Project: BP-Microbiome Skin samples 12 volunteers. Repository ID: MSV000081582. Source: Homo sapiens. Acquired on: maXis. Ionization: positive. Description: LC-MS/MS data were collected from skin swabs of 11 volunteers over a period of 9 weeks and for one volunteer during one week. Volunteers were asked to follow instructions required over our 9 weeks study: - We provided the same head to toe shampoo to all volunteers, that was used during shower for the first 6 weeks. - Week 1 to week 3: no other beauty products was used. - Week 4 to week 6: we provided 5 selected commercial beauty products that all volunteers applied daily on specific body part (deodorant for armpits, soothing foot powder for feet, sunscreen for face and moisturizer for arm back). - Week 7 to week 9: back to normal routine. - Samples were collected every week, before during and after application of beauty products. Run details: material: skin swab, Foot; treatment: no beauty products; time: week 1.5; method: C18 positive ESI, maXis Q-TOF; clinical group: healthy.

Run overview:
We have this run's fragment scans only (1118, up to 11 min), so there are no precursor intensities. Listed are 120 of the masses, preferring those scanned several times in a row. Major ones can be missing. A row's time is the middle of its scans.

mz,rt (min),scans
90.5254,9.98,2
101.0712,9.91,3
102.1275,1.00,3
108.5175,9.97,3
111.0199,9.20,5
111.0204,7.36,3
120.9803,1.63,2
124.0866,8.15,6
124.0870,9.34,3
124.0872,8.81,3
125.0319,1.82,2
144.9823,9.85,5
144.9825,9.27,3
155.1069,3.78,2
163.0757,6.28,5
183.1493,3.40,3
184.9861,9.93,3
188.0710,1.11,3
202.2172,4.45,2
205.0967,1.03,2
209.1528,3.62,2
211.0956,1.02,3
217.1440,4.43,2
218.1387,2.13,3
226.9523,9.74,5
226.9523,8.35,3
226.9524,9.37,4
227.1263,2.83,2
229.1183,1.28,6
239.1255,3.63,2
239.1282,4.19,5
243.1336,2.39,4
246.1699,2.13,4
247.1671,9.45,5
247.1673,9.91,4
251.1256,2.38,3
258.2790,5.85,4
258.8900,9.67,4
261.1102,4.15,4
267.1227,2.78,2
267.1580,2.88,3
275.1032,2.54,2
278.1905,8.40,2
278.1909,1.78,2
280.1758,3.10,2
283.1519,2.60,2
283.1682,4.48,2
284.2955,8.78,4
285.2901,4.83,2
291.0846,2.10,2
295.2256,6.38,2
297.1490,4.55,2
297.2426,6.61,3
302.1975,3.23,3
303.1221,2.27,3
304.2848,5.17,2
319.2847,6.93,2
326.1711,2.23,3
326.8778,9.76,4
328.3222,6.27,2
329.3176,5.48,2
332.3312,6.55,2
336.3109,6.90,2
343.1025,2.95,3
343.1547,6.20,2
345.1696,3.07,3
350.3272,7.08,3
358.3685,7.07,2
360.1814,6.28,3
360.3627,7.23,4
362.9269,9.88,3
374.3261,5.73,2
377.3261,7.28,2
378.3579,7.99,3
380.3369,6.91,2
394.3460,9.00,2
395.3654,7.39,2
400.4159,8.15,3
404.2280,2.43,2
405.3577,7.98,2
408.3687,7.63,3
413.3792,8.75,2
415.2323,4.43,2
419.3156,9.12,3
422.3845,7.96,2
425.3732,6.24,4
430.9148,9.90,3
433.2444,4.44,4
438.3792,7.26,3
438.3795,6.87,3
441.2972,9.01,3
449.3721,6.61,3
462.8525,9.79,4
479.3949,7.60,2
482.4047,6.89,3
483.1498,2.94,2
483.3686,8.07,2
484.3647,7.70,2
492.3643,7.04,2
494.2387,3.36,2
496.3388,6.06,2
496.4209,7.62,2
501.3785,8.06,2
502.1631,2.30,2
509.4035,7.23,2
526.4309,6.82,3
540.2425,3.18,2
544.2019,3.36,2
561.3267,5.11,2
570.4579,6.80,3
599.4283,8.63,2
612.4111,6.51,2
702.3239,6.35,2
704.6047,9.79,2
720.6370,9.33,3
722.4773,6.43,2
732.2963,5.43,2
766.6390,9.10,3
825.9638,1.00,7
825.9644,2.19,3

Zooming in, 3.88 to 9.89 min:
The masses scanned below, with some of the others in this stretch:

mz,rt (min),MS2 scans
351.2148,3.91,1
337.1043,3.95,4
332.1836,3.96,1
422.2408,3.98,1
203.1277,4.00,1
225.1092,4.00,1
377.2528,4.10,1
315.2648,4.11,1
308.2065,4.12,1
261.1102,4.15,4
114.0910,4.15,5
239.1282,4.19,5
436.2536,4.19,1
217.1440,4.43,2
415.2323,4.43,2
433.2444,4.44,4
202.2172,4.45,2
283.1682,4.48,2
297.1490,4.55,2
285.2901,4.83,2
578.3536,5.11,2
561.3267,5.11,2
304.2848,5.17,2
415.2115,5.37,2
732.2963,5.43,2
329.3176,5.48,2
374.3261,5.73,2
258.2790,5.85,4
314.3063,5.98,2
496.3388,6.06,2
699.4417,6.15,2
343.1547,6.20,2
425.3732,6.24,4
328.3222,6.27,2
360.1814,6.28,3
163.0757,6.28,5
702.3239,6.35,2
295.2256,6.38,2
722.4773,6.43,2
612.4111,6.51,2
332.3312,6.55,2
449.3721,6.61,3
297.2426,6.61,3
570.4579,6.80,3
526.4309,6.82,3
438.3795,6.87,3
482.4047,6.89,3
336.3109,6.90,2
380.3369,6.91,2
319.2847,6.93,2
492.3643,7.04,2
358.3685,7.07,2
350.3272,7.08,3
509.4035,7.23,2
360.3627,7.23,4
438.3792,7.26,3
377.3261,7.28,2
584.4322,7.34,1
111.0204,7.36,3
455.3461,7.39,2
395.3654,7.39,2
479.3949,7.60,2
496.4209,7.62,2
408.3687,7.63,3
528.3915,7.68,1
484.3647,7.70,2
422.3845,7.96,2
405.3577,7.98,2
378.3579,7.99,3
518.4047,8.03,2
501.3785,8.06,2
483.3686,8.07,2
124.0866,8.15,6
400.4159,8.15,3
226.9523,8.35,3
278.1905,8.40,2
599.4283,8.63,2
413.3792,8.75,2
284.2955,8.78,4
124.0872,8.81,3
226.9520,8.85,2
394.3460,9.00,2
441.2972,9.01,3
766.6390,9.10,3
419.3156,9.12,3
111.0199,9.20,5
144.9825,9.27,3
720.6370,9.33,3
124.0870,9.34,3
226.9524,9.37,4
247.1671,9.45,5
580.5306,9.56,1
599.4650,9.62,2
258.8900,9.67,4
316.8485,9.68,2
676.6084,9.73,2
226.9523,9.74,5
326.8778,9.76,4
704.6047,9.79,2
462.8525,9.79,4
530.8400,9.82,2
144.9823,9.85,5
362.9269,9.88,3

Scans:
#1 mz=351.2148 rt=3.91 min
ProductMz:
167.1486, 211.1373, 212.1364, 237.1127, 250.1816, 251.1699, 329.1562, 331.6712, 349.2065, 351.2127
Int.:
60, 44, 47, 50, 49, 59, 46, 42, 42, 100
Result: Tentative composition C20H31O5+. A better scan would help confirm this. Some main peaks are unassigned, so the spectrum may be mixed.

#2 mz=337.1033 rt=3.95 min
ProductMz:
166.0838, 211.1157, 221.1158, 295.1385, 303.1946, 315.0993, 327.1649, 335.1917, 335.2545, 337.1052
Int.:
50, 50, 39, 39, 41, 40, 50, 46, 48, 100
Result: Tentative composition C18H18NaO5+. Another ion of the same compound would help confirm this. Some main peaks are unassigned, so the spectrum may be mixed.

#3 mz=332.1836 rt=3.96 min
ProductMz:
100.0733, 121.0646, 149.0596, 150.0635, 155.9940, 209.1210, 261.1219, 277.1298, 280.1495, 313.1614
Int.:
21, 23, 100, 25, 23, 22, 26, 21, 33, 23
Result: Tentative composition C19H26NO4+. A better scan would help confirm this. Some main peaks are unassigned, so the spectrum may be mixed.

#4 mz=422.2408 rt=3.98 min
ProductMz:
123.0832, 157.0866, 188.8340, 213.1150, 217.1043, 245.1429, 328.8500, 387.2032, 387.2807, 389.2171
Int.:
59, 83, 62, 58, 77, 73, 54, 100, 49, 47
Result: Losses from the precursor: H2O + NH3 to 387.2032.

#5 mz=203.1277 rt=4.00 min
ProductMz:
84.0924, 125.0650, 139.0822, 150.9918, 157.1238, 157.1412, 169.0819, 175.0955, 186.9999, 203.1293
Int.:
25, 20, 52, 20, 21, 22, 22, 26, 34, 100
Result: Tentative composition C10H19O4+.

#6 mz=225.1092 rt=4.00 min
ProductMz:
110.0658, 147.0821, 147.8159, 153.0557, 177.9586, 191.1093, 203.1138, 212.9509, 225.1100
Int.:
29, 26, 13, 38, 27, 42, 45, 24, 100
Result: Tentative composition C10H18NaO4+. Another ion of the same compound would help confirm this. Some main peaks are unassigned, so the spectrum may be mixed.

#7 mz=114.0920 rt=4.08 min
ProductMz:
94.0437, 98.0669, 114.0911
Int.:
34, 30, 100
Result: Tentative composition C6H12NO+. A better scan would help confirm this.

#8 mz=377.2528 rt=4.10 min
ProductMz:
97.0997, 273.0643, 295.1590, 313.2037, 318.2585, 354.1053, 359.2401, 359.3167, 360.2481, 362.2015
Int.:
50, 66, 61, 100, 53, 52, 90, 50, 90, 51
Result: Losses from the precursor: H2O to 359.2401. By mass alone: 97.0997 C7H13+.

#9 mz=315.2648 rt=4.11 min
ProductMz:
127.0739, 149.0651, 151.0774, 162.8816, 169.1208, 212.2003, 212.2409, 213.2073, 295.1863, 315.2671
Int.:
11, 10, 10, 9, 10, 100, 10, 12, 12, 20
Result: The ion is C17H35N2O3+. A better scan would help confirm this.
Ranked candidates for C17H34N2O3 [M+H]+:
- 2-[3-(decanoylamino)propyl-dimethylazaniumyl]acetate, CCCCCCCCCC(=O)NCCC[N+](C)(C)CC(=O)[O-]: 0.48
- not listed: 0.52
Fragment ions:
- 127.0739: C7H11O2+
- 169.1208: C10H17O2+
- 212.2003: C13H26NO+
- 315.2671: C17H35N2O3+ (precursor)

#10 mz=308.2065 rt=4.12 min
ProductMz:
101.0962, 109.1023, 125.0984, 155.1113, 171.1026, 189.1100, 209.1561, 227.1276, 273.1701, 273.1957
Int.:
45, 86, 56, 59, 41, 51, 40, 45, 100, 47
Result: Tentative composition C14H30NO6+. A better scan would help confirm this. Some main peaks are unassigned, so the spectrum may be mixed.

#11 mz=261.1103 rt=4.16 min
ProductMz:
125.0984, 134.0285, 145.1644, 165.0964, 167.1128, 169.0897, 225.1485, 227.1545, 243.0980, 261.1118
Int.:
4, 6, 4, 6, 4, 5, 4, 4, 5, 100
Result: Tentative composition C13H18NaO4+. A better scan would help confirm this.

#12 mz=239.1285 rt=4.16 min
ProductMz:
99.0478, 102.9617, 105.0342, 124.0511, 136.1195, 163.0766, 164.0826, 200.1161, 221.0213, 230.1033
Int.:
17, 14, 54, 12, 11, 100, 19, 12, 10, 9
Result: C13H19O4+; most likely C13H18O4 as [M+H]+. No structure assigned. Class: Benzene and substituted derivatives. A better scan would help confirm this.
Ranked candidates for C13H18O4 [M+H]+:
- 1-(2-hydroxypropoxy)propan-2-yl benzoate, CC(O)COCC(C)OC(=O)c1ccccc1: 0.17
- 1-(1-hydroxypropan-2-yloxy)propan-2-yl benzoate, CC(CO)OCC(C)OC(=O)c1ccccc1: 0.08
- 2-(2-hydroxypropoxy)propyl benzoate, CC(O)COC(C)COC(=O)c1ccccc1: 0.08
- 3-(3-hydroxypropoxy)propyl benzoate, O=C(OCCCOCCCO)c1ccccc1: 0.05
- 2-(1-hydroxypropan-2-yloxy)propyl benzoate, CC(CO)OC(C)COC(=O)c1ccccc1: 0.04
- not listed: 0.58
Fragment ions:
- 105.0342: C7H5O+
- 163.0766: C10H11O2+

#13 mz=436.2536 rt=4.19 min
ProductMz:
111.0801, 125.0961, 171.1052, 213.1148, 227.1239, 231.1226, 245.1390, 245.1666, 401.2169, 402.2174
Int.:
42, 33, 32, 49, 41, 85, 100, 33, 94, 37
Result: The ion is C20H38NO9+. Class: Glycerolipids. A better scan would help confirm this.
Fragment ions:
- 111.0801: C7H11O+
- 125.0961: C8H13O+
- 231.1226: C11H19O5+
- 245.1390: C12H21O5+
- 401.2169: C20H33O8+

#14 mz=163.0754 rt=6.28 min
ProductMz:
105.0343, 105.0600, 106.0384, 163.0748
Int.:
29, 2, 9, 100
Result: The ion is C10H11O2+.
Ranked candidates for C10H10O2 [M+H]+:
- Benzoylacetone, CC(=O)CC(=O)c1ccccc1: 0.41
- Allyl benzoate, C=CCOC(=O)c1ccccc1: 0.18
- not listed: 0.41
Fragment ions:
- 105.0343: C7H5O+
- 163.0748: C10H11O2+ (precursor)

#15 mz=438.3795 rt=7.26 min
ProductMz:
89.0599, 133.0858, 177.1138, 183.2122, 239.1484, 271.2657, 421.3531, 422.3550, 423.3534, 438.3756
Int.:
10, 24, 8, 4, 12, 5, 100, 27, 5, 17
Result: C23H52NO6+; most likely C23H48O6 as [M+NH4]+. No structure assigned. Class: Organooxygen compounds.
Ranked candidates for C23H48O6 [M+NH4]+:
- 2-[2-[2-[2-(2-tridecoxyethoxy)ethoxy]ethoxy]ethoxy]ethanol, CCCCCCCCCCCCCOCCOCCOCCOCCOCCO: 0.37
- CCCCCCCCCCC(C)COCCOCCOCCOCCOCCO (in silico): 0.03
- not listed: 0.60
Fragment ions:
- 183.2122: C13H27+
- 239.1484: C10H23O6+
- 421.3531: C23H49O6+
- 438.3756: C23H52NO6+ (precursor)

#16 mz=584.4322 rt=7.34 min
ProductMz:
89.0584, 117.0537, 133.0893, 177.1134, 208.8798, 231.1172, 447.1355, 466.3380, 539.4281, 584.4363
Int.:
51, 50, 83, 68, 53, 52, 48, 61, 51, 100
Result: By mass alone: 117.0537 C5H9O3+, 89.0584 C4H9O2+. Often a marker: 89.0584 (polyethylene glycol unit); isomers are possible.

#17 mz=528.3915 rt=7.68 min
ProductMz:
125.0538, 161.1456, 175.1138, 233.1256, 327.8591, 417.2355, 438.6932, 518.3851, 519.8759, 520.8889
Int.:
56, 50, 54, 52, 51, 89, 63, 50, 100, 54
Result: Unknown.

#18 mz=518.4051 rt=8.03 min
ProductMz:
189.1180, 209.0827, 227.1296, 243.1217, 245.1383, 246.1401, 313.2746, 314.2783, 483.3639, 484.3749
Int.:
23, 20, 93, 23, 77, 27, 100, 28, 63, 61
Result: The ion is C28H56NO7+. Class: Glycerolipids.
Fragment ions:
- 243.1217: C12H19O5+
- 245.1383: C12H21O5+
- 313.2746: C19H37O3+
- 483.3639: C28H51O6+

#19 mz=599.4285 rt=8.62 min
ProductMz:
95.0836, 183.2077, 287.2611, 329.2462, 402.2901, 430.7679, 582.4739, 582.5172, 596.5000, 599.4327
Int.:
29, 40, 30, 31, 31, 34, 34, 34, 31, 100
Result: Tentative composition C35H60NaO6+. Another ion of the same compound would help confirm this. Some main peaks are unassigned, so the spectrum may be mixed.

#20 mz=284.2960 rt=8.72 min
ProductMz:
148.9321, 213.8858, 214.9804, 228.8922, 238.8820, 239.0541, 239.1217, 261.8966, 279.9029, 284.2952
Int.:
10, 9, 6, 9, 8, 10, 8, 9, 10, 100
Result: Tentative composition C18H38NO+. A better scan would help confirm this.

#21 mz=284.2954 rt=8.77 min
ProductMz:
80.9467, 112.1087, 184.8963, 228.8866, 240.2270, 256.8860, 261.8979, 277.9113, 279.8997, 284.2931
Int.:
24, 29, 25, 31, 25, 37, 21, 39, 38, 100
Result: Tentative composition C18H38NO+. Some main peaks are unassigned, so the spectrum may be mixed.

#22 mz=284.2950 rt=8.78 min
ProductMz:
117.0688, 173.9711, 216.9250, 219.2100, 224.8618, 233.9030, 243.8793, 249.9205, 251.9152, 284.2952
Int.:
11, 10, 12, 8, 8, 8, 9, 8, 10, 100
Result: Tentative composition C18H38NO+.

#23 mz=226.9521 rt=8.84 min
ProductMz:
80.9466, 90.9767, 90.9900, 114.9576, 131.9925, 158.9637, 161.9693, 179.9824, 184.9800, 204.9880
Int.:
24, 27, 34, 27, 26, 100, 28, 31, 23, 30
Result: Likely salt cluster ion. A better scan would help confirm this.

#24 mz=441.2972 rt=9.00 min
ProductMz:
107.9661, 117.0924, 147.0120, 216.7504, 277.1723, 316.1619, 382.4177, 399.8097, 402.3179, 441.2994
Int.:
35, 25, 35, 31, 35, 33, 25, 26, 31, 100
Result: Tentative composition C26H42NaO4+. Another ion of the same compound would help confirm this. Some main peaks are unassigned, so the spectrum may be mixed.

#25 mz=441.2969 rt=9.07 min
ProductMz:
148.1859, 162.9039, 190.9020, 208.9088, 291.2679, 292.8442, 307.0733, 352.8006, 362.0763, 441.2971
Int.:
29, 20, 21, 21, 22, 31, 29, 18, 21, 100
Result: Tentative composition C26H42NaO4+. Another ion of the same compound would help confirm this. Some main peaks are unassigned, so the spectrum may be mixed.

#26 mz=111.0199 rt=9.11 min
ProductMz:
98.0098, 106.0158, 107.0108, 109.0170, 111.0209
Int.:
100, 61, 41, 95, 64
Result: Tentative composition C2H8O3P+. A better scan would help confirm this.

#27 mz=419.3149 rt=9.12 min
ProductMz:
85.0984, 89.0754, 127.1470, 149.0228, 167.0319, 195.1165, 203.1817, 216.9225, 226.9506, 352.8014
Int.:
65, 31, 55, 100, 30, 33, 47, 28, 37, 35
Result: C26H43O4+; most likely C26H42O4 as [M+H]+. No structure assigned. Some main peaks are unassigned, so the spectrum may be mixed.

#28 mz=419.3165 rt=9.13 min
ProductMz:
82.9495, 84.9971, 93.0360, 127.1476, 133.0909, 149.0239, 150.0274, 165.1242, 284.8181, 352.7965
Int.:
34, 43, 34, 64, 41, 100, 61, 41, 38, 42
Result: Tentative composition C26H43O4+. Some main peaks are unassigned, so the spectrum may be mixed.

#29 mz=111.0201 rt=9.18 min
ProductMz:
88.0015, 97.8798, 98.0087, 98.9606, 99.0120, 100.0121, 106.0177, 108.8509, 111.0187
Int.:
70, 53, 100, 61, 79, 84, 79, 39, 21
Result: Tentative composition C2H8O3P+. A better scan would help confirm this. Some main peaks are unassigned, so the spectrum may be mixed.

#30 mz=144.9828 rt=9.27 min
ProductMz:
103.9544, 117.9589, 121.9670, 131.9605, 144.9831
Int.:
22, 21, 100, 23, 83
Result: Likely inorganic or metal-containing ion.

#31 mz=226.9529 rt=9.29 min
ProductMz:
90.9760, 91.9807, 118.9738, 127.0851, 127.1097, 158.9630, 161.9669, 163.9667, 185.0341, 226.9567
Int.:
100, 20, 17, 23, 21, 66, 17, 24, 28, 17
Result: Likely salt cluster ion.

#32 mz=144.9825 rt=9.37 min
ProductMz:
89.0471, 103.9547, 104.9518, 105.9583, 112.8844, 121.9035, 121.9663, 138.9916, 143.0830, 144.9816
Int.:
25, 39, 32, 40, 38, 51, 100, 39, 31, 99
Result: Tentative composition C5H2N2NaS+. A better scan would help confirm this. Some main peaks are unassigned, so the spectrum may be mixed.

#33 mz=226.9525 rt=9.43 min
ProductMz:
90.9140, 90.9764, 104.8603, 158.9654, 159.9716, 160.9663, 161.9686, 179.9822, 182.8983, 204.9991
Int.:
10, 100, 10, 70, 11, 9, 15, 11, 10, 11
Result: Likely salt cluster ion.

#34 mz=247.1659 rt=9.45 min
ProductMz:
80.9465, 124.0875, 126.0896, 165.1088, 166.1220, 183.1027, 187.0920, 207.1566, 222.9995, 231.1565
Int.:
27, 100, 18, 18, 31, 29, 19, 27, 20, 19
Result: Tentative composition C12H19N6+. A better scan would help confirm this.

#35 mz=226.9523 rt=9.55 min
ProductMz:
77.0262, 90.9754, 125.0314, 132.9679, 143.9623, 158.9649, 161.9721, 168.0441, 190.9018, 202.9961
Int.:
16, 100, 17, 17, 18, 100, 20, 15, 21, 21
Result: Likely salt cluster ion. A better scan would help confirm this.

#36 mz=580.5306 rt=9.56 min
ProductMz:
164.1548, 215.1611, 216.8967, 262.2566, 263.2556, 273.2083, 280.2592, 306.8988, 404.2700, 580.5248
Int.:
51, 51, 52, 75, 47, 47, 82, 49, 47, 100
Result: Tentative composition C36H70NO4+. Some main peaks are unassigned, so the spectrum may be mixed.

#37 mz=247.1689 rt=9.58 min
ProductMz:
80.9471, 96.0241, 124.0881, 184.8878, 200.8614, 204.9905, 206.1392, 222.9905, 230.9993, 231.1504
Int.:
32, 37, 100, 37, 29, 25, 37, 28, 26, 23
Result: Tentative composition C12H19N6+. A better scan would help confirm this. Some main peaks are unassigned, so the spectrum may be mixed.

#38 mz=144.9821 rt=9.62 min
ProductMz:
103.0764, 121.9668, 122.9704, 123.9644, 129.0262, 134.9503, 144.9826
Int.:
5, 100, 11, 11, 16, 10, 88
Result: Likely inorganic or metal-containing ion.

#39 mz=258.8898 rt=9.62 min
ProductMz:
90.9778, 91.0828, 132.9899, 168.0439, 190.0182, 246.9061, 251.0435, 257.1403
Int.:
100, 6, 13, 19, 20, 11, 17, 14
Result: Likely inorganic or metal-containing ion. A better scan would help confirm this.

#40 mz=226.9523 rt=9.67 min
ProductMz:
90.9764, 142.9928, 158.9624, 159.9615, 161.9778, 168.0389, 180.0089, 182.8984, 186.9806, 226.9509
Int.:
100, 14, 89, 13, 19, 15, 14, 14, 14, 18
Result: Likely salt cluster ion.

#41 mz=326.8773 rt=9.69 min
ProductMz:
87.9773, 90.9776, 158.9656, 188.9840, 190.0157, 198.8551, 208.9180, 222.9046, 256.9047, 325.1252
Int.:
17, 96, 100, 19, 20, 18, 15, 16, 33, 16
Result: Likely inorganic or metal-containing ion. A better scan would help confirm this.

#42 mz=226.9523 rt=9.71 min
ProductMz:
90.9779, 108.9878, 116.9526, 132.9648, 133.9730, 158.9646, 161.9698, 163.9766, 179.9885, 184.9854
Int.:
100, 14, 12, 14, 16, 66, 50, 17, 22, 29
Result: Likely salt cluster ion.

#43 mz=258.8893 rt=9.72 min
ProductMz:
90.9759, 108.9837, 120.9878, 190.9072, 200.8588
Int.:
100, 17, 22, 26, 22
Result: Tentative composition C7H3Cl4O2+. A better scan would help confirm this. Some main peaks are unassigned, so the spectrum may be mixed.

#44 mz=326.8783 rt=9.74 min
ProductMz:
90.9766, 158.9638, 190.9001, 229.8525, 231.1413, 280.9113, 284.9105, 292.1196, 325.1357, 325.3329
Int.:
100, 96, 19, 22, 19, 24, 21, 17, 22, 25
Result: Likely inorganic or metal-containing ion. A better scan would help confirm this.

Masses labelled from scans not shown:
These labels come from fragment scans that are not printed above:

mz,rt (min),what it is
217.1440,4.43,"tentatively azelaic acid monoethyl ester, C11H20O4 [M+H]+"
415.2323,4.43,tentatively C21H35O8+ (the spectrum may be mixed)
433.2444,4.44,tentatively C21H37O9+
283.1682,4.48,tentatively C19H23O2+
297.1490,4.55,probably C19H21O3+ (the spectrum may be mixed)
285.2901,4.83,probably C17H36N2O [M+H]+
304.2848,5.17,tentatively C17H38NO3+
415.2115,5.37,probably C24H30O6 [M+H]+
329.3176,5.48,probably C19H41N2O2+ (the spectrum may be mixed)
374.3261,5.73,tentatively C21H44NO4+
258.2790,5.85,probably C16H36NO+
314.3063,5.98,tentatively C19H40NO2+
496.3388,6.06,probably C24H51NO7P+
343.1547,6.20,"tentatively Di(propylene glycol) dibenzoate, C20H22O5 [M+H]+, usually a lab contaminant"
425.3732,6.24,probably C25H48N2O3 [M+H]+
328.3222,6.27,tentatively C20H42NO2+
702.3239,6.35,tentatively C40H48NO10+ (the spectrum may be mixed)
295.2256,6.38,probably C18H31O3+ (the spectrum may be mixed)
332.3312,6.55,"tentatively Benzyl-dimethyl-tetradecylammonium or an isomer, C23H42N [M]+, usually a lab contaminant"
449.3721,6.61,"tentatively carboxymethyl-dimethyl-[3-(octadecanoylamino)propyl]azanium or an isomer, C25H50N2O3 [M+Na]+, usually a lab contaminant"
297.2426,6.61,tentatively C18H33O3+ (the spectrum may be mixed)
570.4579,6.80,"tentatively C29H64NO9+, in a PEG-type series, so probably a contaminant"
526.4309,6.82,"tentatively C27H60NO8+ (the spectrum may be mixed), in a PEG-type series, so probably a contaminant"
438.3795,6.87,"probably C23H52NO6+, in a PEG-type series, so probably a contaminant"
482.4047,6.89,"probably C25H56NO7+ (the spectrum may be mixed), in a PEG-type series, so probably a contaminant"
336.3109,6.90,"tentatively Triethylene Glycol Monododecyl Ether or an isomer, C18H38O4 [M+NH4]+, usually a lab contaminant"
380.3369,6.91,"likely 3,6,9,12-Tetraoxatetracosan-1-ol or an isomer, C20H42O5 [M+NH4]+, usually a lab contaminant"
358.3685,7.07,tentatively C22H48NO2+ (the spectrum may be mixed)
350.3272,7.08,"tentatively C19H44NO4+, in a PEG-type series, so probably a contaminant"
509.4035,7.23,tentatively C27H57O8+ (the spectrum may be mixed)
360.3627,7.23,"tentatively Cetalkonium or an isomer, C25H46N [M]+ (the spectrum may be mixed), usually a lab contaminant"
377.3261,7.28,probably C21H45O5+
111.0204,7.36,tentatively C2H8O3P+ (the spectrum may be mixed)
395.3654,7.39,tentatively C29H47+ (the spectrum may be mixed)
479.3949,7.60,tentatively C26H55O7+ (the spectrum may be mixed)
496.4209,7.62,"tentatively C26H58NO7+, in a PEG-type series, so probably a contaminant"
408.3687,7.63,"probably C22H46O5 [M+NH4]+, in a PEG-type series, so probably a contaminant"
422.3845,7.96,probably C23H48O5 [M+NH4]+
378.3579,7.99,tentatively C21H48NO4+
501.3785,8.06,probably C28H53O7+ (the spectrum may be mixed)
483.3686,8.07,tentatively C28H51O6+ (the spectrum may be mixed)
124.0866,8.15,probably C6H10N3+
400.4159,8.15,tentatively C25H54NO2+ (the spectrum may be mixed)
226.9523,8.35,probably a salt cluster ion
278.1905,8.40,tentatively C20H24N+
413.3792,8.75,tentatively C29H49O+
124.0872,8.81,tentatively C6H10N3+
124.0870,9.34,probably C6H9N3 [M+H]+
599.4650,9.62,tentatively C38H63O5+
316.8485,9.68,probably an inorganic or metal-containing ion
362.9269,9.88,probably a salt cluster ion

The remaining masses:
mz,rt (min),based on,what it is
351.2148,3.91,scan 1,tentatively C20H31O5+ (the spectrum may be mixed)
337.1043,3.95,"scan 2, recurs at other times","tentatively C18H18NaO5+ (the spectrum may be mixed) (perhaps background, or a peak's tail)"
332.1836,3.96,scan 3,tentatively C19H26NO4+ (the spectrum may be mixed)
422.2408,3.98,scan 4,unassigned
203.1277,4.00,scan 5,tentatively C10H19O4+
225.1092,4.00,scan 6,tentatively C10H18NaO4+ (the spectrum may be mixed)
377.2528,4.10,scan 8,unassigned
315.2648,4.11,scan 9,probably C17H35N2O3+
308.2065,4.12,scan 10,tentatively C14H30NO6+ (the spectrum may be mixed)
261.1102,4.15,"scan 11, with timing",probably [M+Na]+ of the molecule that gives 239.1282 (C13H18O4)
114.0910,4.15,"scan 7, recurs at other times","tentatively C6H12NO+ (perhaps background, or a peak's tail)"
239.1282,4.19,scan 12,probably C13H18O4 [M+H]+
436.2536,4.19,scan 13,probably C20H38NO9+
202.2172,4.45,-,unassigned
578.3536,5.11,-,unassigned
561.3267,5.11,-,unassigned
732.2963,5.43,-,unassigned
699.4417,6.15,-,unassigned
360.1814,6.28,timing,"probably [M+NH4]+ of the molecule that gives 343.1547 (tentatively Di(propylene glycol) dibenzoate), usually a lab contaminant"
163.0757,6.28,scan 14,C10H11O2+
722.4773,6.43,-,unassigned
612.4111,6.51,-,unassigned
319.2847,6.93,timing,"probably [M+H]+ of the molecule that gives 336.3109 (tentatively Triethylene Glycol Monododecyl Ether or an isomer), usually a lab contaminant"
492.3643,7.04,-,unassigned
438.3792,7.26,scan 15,"probably C23H48O6 [M+NH4]+, in a PEG-type series, so probably a contaminant"
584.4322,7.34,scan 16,unassigned
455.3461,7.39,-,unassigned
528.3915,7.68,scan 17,unassigned
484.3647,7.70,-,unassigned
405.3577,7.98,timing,probably [M+H]+ of the molecule that gives 422.3845 (C23H48O5)
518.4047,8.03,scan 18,C28H56NO7+
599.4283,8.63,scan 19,tentatively C35H60NaO6+ (the spectrum may be mixed)
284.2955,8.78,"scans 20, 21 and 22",tentatively C18H38NO+
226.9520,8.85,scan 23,probably a salt cluster ion
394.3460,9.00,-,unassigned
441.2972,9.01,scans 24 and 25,tentatively C26H42NaO4+ (the spectrum may be mixed)
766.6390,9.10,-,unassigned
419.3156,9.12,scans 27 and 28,probably C26H42O4 [M+H]+ (the spectrum may be mixed)
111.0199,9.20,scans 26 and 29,tentatively C2H8O3P+
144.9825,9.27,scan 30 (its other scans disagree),probably an inorganic or metal-containing ion
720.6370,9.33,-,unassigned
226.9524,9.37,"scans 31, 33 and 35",probably a salt cluster ion
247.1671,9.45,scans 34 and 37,tentatively C12H19N6+
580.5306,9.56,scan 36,tentatively C36H70NO4+ (the spectrum may be mixed)
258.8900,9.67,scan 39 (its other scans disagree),probably an inorganic or metal-containing ion
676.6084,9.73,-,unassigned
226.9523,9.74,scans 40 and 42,probably a salt cluster ion
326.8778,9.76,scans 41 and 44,probably an inorganic or metal-containing ion
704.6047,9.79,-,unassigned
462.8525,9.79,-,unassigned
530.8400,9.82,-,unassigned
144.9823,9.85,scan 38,probably an inorganic or metal-containing ion

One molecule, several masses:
- At 4.19 min, 2 masses probably come from one molecule, C13H18O4: 239.1282 [M+H]+ and 261.1102 [M+Na]+.
- At 6.20 min, 2 masses probably come from one molecule, tentatively Di(propylene glycol) dibenzoate (C20H22O5), usually a lab contaminant: 343.1547 [M+H]+ and 360.1814 [M+NH4]+.
- At 6.90 min, 2 masses probably come from one molecule, tentatively Triethylene Glycol Monododecyl Ether or an isomer (C18H38O4), usually a lab contaminant: 336.3109 [M+NH4]+ and 319.2847 [M+H]+.
- At 7.96 min, 2 masses probably come from one molecule, C23H48O5: 422.3845 [M+NH4]+ and 405.3577 [M+H]+.